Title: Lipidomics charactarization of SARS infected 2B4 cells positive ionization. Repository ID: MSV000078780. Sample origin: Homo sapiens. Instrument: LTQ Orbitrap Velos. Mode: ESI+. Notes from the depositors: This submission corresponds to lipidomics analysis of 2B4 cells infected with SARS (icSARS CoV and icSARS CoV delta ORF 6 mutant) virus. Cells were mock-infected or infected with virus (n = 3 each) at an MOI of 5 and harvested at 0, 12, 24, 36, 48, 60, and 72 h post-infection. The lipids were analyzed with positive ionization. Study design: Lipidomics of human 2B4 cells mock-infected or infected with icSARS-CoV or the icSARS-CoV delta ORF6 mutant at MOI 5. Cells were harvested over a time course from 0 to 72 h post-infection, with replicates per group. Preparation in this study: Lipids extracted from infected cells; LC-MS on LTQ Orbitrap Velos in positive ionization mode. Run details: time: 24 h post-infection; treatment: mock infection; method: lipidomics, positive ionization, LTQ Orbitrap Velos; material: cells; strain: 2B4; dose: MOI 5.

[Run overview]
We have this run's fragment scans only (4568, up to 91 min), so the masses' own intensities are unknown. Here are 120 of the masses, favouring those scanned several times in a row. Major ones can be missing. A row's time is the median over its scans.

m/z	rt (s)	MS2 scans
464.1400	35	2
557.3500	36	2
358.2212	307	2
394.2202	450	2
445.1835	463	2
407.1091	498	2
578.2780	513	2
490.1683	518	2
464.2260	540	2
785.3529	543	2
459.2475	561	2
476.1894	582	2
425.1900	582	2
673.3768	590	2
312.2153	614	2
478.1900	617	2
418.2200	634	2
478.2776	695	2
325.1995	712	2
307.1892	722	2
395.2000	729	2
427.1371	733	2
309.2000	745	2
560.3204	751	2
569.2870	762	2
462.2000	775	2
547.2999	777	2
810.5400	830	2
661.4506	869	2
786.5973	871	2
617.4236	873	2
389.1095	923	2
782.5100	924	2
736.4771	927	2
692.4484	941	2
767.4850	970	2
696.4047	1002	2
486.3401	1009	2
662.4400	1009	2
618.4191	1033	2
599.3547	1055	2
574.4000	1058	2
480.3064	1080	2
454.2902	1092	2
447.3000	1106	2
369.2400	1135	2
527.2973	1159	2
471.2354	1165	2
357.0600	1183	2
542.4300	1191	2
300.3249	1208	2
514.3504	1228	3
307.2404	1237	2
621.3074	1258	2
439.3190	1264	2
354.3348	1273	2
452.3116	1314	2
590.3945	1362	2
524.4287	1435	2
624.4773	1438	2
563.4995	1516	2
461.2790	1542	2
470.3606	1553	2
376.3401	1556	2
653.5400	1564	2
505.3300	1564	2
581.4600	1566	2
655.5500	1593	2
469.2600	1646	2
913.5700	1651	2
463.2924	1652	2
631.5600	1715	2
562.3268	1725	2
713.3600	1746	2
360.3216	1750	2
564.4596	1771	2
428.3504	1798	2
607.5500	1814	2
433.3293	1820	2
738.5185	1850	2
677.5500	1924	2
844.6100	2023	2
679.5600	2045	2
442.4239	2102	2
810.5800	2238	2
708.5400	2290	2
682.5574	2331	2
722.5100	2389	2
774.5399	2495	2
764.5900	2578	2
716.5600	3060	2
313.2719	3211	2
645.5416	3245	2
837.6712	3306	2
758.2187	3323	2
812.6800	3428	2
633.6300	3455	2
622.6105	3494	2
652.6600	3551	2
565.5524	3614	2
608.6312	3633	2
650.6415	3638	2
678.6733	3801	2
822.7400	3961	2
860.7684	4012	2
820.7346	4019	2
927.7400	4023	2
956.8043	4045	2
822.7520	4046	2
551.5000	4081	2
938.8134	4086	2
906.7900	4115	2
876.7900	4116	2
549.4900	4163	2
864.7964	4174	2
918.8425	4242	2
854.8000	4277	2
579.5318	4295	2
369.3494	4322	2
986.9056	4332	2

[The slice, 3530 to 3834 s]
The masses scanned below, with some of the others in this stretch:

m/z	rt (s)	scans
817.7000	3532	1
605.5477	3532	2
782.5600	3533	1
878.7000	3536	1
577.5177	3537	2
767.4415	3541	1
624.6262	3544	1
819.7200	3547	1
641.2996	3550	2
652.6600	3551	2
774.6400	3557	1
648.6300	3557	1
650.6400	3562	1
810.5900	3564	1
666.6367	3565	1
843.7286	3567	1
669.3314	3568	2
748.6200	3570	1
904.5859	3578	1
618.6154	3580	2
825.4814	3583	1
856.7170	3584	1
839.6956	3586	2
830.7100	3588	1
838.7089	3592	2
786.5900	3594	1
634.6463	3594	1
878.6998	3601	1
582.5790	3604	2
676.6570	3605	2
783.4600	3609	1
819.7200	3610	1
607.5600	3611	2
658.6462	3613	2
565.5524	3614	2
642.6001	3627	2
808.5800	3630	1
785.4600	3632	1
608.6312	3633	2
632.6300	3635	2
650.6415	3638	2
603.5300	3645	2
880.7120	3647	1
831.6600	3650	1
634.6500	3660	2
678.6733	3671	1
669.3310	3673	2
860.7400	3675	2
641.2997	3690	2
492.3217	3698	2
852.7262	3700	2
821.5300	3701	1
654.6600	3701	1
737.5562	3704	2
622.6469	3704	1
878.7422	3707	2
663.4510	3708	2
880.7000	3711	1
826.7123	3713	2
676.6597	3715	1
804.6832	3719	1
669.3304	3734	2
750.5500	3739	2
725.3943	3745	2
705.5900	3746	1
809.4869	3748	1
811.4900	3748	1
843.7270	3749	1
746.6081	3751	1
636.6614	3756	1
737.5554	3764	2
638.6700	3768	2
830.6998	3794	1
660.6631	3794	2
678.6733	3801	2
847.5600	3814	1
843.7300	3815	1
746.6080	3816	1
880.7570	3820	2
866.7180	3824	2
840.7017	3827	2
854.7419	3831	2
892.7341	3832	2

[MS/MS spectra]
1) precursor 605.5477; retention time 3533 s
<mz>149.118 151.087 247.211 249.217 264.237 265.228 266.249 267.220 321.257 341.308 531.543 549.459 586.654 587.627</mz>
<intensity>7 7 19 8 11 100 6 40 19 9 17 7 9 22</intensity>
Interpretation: Ion formula C39H73O4+; adduct and structure open. This scan alone may not settle the call.

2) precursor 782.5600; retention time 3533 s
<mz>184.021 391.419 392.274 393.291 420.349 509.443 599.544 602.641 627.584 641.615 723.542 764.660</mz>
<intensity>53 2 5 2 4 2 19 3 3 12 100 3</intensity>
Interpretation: Tentative composition C42H82NNaO8P+. This scan alone may not settle the call. Some main peaks are unassigned, so the spectrum may be mixed.

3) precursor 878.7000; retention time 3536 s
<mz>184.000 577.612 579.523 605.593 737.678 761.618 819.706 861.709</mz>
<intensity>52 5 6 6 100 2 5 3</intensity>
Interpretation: Tentative composition C52H97NO7P+. This scan alone may not settle the call.
Peak formulas, by exact mass: 184.000: C3H7NO6P+ | 737.678: C50H89O3+

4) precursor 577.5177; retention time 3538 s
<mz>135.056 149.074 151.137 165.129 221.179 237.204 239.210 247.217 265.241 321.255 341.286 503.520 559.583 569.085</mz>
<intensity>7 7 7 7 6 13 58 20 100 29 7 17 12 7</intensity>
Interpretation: Ion formula C37H69O4+; adduct and structure open. This scan alone may not settle the call. Some main peaks are unassigned, so the spectrum may be mixed.

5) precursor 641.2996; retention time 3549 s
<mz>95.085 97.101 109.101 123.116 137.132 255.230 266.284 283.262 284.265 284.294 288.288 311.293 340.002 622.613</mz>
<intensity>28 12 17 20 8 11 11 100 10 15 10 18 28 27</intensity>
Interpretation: By mass alone: 137.132 C10H17+, 123.116 C9H15+, 109.101 C8H13+, 97.101 C7H13+, 95.085 C7H11+. Formula: undetermined. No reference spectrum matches.

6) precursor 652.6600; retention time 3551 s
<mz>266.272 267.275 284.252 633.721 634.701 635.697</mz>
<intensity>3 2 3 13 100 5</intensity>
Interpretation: Ion formula C42H86NO3+; adduct and structure open. This scan alone may not settle the call. Some main peaks are unassigned, so the spectrum may be mixed.

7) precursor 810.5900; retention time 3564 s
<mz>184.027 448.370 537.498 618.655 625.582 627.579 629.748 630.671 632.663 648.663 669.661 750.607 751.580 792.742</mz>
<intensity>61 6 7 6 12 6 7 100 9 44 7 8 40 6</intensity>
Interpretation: Tentative composition C44H86NNaO8P+.

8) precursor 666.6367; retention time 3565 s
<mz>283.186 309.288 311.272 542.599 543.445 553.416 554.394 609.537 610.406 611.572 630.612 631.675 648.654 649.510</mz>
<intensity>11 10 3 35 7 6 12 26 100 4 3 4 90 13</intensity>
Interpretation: Tentative composition C42H84NO4+. Some main peaks are unassigned, so the spectrum may be mixed.

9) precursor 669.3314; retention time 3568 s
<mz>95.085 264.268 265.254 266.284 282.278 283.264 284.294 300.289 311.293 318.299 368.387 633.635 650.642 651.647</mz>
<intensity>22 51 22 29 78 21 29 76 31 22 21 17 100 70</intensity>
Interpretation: By mass alone: 95.085 C7H11+. Formula: undetermined. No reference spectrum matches.

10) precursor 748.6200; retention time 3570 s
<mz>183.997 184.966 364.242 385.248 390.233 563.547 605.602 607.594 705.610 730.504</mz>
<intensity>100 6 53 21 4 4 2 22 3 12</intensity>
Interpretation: Tentative composition C42H87NO7P+. This scan alone may not settle the call. Some main peaks are unassigned, so the spectrum may be mixed.

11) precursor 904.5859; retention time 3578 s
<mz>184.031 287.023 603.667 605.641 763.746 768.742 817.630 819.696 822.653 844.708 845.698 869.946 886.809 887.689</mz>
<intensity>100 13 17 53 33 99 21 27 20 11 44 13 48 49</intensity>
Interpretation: Tentative composition C47H87NO13P+.

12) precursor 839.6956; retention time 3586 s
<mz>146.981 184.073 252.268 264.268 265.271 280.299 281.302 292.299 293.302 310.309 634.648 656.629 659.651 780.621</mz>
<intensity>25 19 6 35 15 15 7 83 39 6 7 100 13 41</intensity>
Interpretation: A weak lead: SM 42:0;O2, C47H97N2O6P, [M+Na]+.
Peak formulas, by exact mass: 146.981: C2H5NaO4P+ | 252.268: C17H34N+ | 264.268: C18H34N+ | 280.299: C19H38N+ | 292.299: C20H38N+ | 310.309: C20H40NO+ | 634.648: C42H84NO2+ | 780.621: C44H88NNaO6P+ loss of C3H9N

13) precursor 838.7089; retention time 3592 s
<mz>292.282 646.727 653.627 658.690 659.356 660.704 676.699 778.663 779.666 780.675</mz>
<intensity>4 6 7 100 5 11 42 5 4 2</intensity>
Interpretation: Ion formula C50H96NO8+; adduct and structure open. This scan alone may not settle the call.

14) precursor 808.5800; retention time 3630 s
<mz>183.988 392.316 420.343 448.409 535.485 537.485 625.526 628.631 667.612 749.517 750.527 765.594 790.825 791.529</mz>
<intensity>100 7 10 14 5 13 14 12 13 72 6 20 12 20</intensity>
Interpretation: Tentative composition C44H84NNaO8P+.

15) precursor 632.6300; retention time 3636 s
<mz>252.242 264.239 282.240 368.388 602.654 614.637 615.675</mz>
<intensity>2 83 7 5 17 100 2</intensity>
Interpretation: Ion formula C42H82NO2+; adduct and structure open. This scan alone may not settle the call. Some main peaks are unassigned, so the spectrum may be mixed.

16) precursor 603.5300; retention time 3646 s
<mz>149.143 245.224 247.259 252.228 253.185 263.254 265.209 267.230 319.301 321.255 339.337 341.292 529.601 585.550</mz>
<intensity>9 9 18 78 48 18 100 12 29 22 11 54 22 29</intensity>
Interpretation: Ion formula C39H71O4+; adduct and structure open. This scan alone may not settle the call.

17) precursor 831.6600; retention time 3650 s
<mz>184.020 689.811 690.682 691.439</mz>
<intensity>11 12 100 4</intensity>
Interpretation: Tentative composition C47H93NO8P+. What was isolated is the M+1 isotope of that ion.

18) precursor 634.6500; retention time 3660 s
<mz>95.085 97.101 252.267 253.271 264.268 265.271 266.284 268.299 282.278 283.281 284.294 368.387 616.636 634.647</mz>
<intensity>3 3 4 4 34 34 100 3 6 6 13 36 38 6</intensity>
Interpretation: Ion formula C42H84NO2+; adduct and structure open.
Peak formulas, by exact mass: 264.268: C18H34N+ | 266.284: C18H36N+ | 282.278: C18H36NO+ | 284.294: C18H38NO+ | 368.387: C24H50NO+ | 616.636: C42H82NO+ loss of H2O | 634.647: precursor

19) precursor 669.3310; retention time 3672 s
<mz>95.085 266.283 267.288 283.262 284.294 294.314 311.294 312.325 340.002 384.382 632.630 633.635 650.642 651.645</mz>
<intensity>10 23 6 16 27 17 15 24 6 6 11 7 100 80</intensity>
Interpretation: By mass alone: 95.085 C7H11+. Formula: undetermined. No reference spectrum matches.

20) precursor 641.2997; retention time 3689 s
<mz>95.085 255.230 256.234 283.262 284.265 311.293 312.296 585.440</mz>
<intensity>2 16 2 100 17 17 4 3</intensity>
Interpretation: Ranked ion formulas (unconfirmed): C28H49O16+ 0.66. The first would be C28H48O16 as [M+H]+. Under C28H49O16+: peaks explained: 311.293 C20H39O2+, 283.262 C18H35O2+, 255.230 C16H31O2+. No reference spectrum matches.

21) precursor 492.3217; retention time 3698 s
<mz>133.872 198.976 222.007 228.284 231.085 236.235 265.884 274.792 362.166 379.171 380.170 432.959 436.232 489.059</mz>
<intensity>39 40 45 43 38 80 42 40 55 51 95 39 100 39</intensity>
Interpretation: Tentative composition C28H47NO4P+. Another ion of the same compound would help confirm this.

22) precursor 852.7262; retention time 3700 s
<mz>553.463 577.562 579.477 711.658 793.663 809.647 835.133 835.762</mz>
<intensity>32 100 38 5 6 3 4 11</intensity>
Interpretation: Ion formula C51H98NO8+; adduct and structure open. This scan alone may not settle the call.

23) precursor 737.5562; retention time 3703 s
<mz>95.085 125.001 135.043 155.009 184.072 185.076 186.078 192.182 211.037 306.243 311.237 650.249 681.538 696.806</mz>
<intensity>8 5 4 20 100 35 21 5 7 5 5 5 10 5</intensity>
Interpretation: Probably SM 37:5;O2, C42H77N2O6P, as [M+H]+.
Peak formulas, by exact mass: 95.085: C7H11+ | 135.043: C8H7O2+ | 155.009: C3H8O5P+ | 184.072: C5H15NO4P+ | 311.237: C22H31O+

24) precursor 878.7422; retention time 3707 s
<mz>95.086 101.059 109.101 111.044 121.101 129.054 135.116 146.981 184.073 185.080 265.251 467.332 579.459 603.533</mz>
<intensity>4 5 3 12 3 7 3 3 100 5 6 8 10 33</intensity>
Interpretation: By mass alone: 129.054 C6H9O3+, 111.044 C6H7O2+, 101.059 C5H9O2+. Formula: undetermined. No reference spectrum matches.

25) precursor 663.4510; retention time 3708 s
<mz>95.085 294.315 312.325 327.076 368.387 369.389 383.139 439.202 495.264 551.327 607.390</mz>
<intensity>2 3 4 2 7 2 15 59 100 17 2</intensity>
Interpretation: Likely Tris(2,4-di-tert-butylphenyl)phosphate, CC(C)(C)c1ccc(OP(=O)(Oc2ccc(C(C)(C)C)cc2C(C)(C)C)Oc2ccc(C(C)(C)C)cc2C(C)(C)C)c(C(C)(C)C)c1 or a close isomer (C42H63O4P, [M+H]+).
Ranked candidates for C42H63O4P [M+H]+: Tris(2,4-di-tert-butylphenyl)phosphate, CC(C)(C)c1ccc(OP(=O)(Oc2ccc(C(C)(C)C)cc2C(C)(C)C)Oc2ccc(C(C)(C)C)cc2C(C)(C)C)c(C(C)(C)C)c1 43% | tris(3,5-ditert-butylphenyl) phosphate, CC(C)(C)c1cc(OP(=O)(Oc2cc(C(C)(C)C)cc(C(C)(C)C)c2)Oc2cc(C(C)(C)C)cc(C(C)(C)C)c2)cc(C(C)(C)C)c1 3% | something else 54%
Peak formulas, by exact mass: 383.139: C22H24O4P+ | 439.202: C26H32O4P+ | 495.264: C30H40O4P+ | 551.327: C34H48O4P+

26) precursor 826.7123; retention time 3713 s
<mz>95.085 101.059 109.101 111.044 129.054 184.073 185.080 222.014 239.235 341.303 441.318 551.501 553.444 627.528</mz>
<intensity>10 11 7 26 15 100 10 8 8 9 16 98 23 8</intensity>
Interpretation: By mass alone: 129.054 C6H9O3+, 111.044 C6H7O2+, 109.101 C8H13+, 101.059 C5H9O2+, 95.085 C7H11+. Formula: undetermined. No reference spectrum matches.

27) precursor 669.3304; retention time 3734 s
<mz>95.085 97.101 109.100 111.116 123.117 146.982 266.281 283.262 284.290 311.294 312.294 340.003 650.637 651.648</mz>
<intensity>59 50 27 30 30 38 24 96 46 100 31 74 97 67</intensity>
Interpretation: Tentative composition C30H53O16+.

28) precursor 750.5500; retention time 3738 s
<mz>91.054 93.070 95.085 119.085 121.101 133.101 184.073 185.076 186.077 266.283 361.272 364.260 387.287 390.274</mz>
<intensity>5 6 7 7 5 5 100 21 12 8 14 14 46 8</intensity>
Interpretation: By mass alone: 133.101 C10H13+, 119.085 C9H11+, 95.085 C7H11+, 93.070 C7H9+. Formula: undetermined. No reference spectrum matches.

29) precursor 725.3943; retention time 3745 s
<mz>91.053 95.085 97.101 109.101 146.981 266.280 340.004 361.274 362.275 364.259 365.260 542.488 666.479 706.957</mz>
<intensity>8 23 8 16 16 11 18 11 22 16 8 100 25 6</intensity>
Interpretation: By mass alone: 109.101 C8H13+, 97.101 C7H13+, 95.085 C7H11+, 91.053 C7H7+. Formula: undetermined. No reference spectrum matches.

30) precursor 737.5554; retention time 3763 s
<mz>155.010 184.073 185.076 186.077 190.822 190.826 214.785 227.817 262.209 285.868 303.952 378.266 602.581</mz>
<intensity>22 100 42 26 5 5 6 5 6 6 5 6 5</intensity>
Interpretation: Probably SM 37:5;O2, C42H77N2O6P, as [M+H]+.
Peak formulas, by exact mass: 155.010: C3H8O5P+ | 184.073: C5H15NO4P+

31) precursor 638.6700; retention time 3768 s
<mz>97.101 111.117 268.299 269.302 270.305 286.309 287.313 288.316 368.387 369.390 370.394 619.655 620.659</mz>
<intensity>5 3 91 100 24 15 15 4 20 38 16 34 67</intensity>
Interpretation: Likely inorganic or metal-containing ion. This scan alone may not settle the call.

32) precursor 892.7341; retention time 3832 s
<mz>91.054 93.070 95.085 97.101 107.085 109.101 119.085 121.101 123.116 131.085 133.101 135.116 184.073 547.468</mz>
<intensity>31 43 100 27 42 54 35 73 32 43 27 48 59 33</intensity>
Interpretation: TG 54:8, C57H94O6, [M+NH4]+ (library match).
Peak formulas, by exact mass: 91.054: C7H7+ | 93.070: C7H9+ | 95.085: C7H11+ | 97.101: C7H13+ | 107.085: C8H11+ | 109.101: C8H13+ | 119.085: C9H11+ | 121.101: C9H13+ | 123.116: C9H15+ | 131.085: C10H11+ | 133.101: C10H13+ | 135.116: C10H15+ | 547.468: C35H63O4+

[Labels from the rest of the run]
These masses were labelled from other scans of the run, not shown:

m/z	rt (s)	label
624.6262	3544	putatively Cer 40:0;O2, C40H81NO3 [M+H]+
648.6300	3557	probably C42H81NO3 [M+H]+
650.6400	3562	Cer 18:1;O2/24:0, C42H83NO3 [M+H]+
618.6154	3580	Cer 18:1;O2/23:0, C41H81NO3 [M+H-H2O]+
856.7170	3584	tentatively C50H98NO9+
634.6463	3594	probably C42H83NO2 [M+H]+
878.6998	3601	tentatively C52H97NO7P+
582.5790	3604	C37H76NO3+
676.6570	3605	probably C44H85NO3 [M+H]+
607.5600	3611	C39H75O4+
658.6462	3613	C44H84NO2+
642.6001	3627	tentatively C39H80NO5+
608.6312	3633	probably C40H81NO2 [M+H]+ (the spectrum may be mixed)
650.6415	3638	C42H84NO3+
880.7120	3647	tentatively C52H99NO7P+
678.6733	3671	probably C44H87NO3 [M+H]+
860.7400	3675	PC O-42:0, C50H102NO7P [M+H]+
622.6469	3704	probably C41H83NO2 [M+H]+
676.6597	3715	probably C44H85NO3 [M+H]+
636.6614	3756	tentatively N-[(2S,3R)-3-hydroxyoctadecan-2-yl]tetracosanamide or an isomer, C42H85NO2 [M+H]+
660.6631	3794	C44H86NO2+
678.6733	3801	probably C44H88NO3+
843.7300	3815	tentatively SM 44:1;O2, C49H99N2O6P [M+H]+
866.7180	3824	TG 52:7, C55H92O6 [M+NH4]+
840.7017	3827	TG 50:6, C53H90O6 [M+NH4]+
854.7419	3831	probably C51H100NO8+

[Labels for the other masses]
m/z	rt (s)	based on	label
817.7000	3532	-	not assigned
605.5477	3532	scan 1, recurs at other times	probably C39H73O4+ (perhaps background, or a peak's tail)
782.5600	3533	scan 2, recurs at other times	tentatively C42H82NNaO8P+ (the spectrum may be mixed) (perhaps background, or a peak's tail)
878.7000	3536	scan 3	tentatively C52H97NO7P+
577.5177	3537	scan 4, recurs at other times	probably C37H69O4+ (the spectrum may be mixed) (perhaps background, or a peak's tail)
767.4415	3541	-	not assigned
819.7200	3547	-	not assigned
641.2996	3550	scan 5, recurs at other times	not assigned (perhaps background, or a peak's tail)
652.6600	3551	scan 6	probably C42H86NO3+ (the spectrum may be mixed)
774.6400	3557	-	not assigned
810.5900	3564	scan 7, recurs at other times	tentatively C44H86NNaO8P+ (perhaps background, or a peak's tail)
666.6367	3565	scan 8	tentatively C42H84NO4+ (the spectrum may be mixed)
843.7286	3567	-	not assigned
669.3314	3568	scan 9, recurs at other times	not assigned (perhaps background, or a peak's tail)
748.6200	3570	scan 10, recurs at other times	tentatively C42H87NO7P+ (the spectrum may be mixed) (perhaps background, or a peak's tail)
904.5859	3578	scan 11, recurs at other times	tentatively C47H87NO13P+ (perhaps background, or a peak's tail)
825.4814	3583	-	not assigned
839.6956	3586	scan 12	tentatively SM 42:0;O2, C47H97N2O6P [M+Na]+
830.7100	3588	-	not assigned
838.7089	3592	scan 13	probably C50H96NO8+
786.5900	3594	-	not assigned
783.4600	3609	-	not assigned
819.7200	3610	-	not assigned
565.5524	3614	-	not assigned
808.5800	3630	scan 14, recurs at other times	tentatively C44H84NNaO8P+ (perhaps background, or a peak's tail)
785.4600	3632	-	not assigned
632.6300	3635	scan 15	probably C42H82NO2+ (the spectrum may be mixed)
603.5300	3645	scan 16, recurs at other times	probably C39H71O4+ (perhaps background, or a peak's tail)
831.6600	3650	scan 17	perhaps an isotope peak of C47H93NO8P+
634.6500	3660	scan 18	C42H84NO2+
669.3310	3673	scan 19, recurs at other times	not assigned (perhaps background, or a peak's tail)
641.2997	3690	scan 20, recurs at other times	not assigned (perhaps background, or a peak's tail)
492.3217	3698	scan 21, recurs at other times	tentatively C28H47NO4P+ (perhaps background, or a peak's tail)
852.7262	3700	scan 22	probably C51H98NO8+
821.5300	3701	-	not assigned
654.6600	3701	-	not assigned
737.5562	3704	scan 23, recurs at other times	likely SM 37:5;O2, C42H77N2O6P [M+H]+ (perhaps background, or a peak's tail)
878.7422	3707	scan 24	not assigned
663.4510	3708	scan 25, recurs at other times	likely Tris(2,4-di-tert-butylphenyl)phosphate or an isomer, C42H63O4P [M+H]+, usually a lab contaminant (perhaps background, or a peak's tail)
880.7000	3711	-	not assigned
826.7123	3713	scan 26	not assigned
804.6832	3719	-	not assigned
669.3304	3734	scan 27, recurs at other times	tentatively C30H53O16+ (perhaps background, or a peak's tail)
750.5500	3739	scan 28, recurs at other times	not assigned (perhaps background, or a peak's tail)
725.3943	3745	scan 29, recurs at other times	not assigned (perhaps background, or a peak's tail)
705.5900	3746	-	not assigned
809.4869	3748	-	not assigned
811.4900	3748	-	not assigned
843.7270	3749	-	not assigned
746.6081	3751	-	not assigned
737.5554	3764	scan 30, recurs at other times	likely SM 37:5;O2, C42H77N2O6P [M+H]+ (perhaps background, or a peak's tail)
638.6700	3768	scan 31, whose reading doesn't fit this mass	not assigned
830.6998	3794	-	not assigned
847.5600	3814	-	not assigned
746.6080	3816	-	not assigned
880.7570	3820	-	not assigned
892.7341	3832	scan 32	putatively TG 54:8, C57H94O6 [M+NH4]+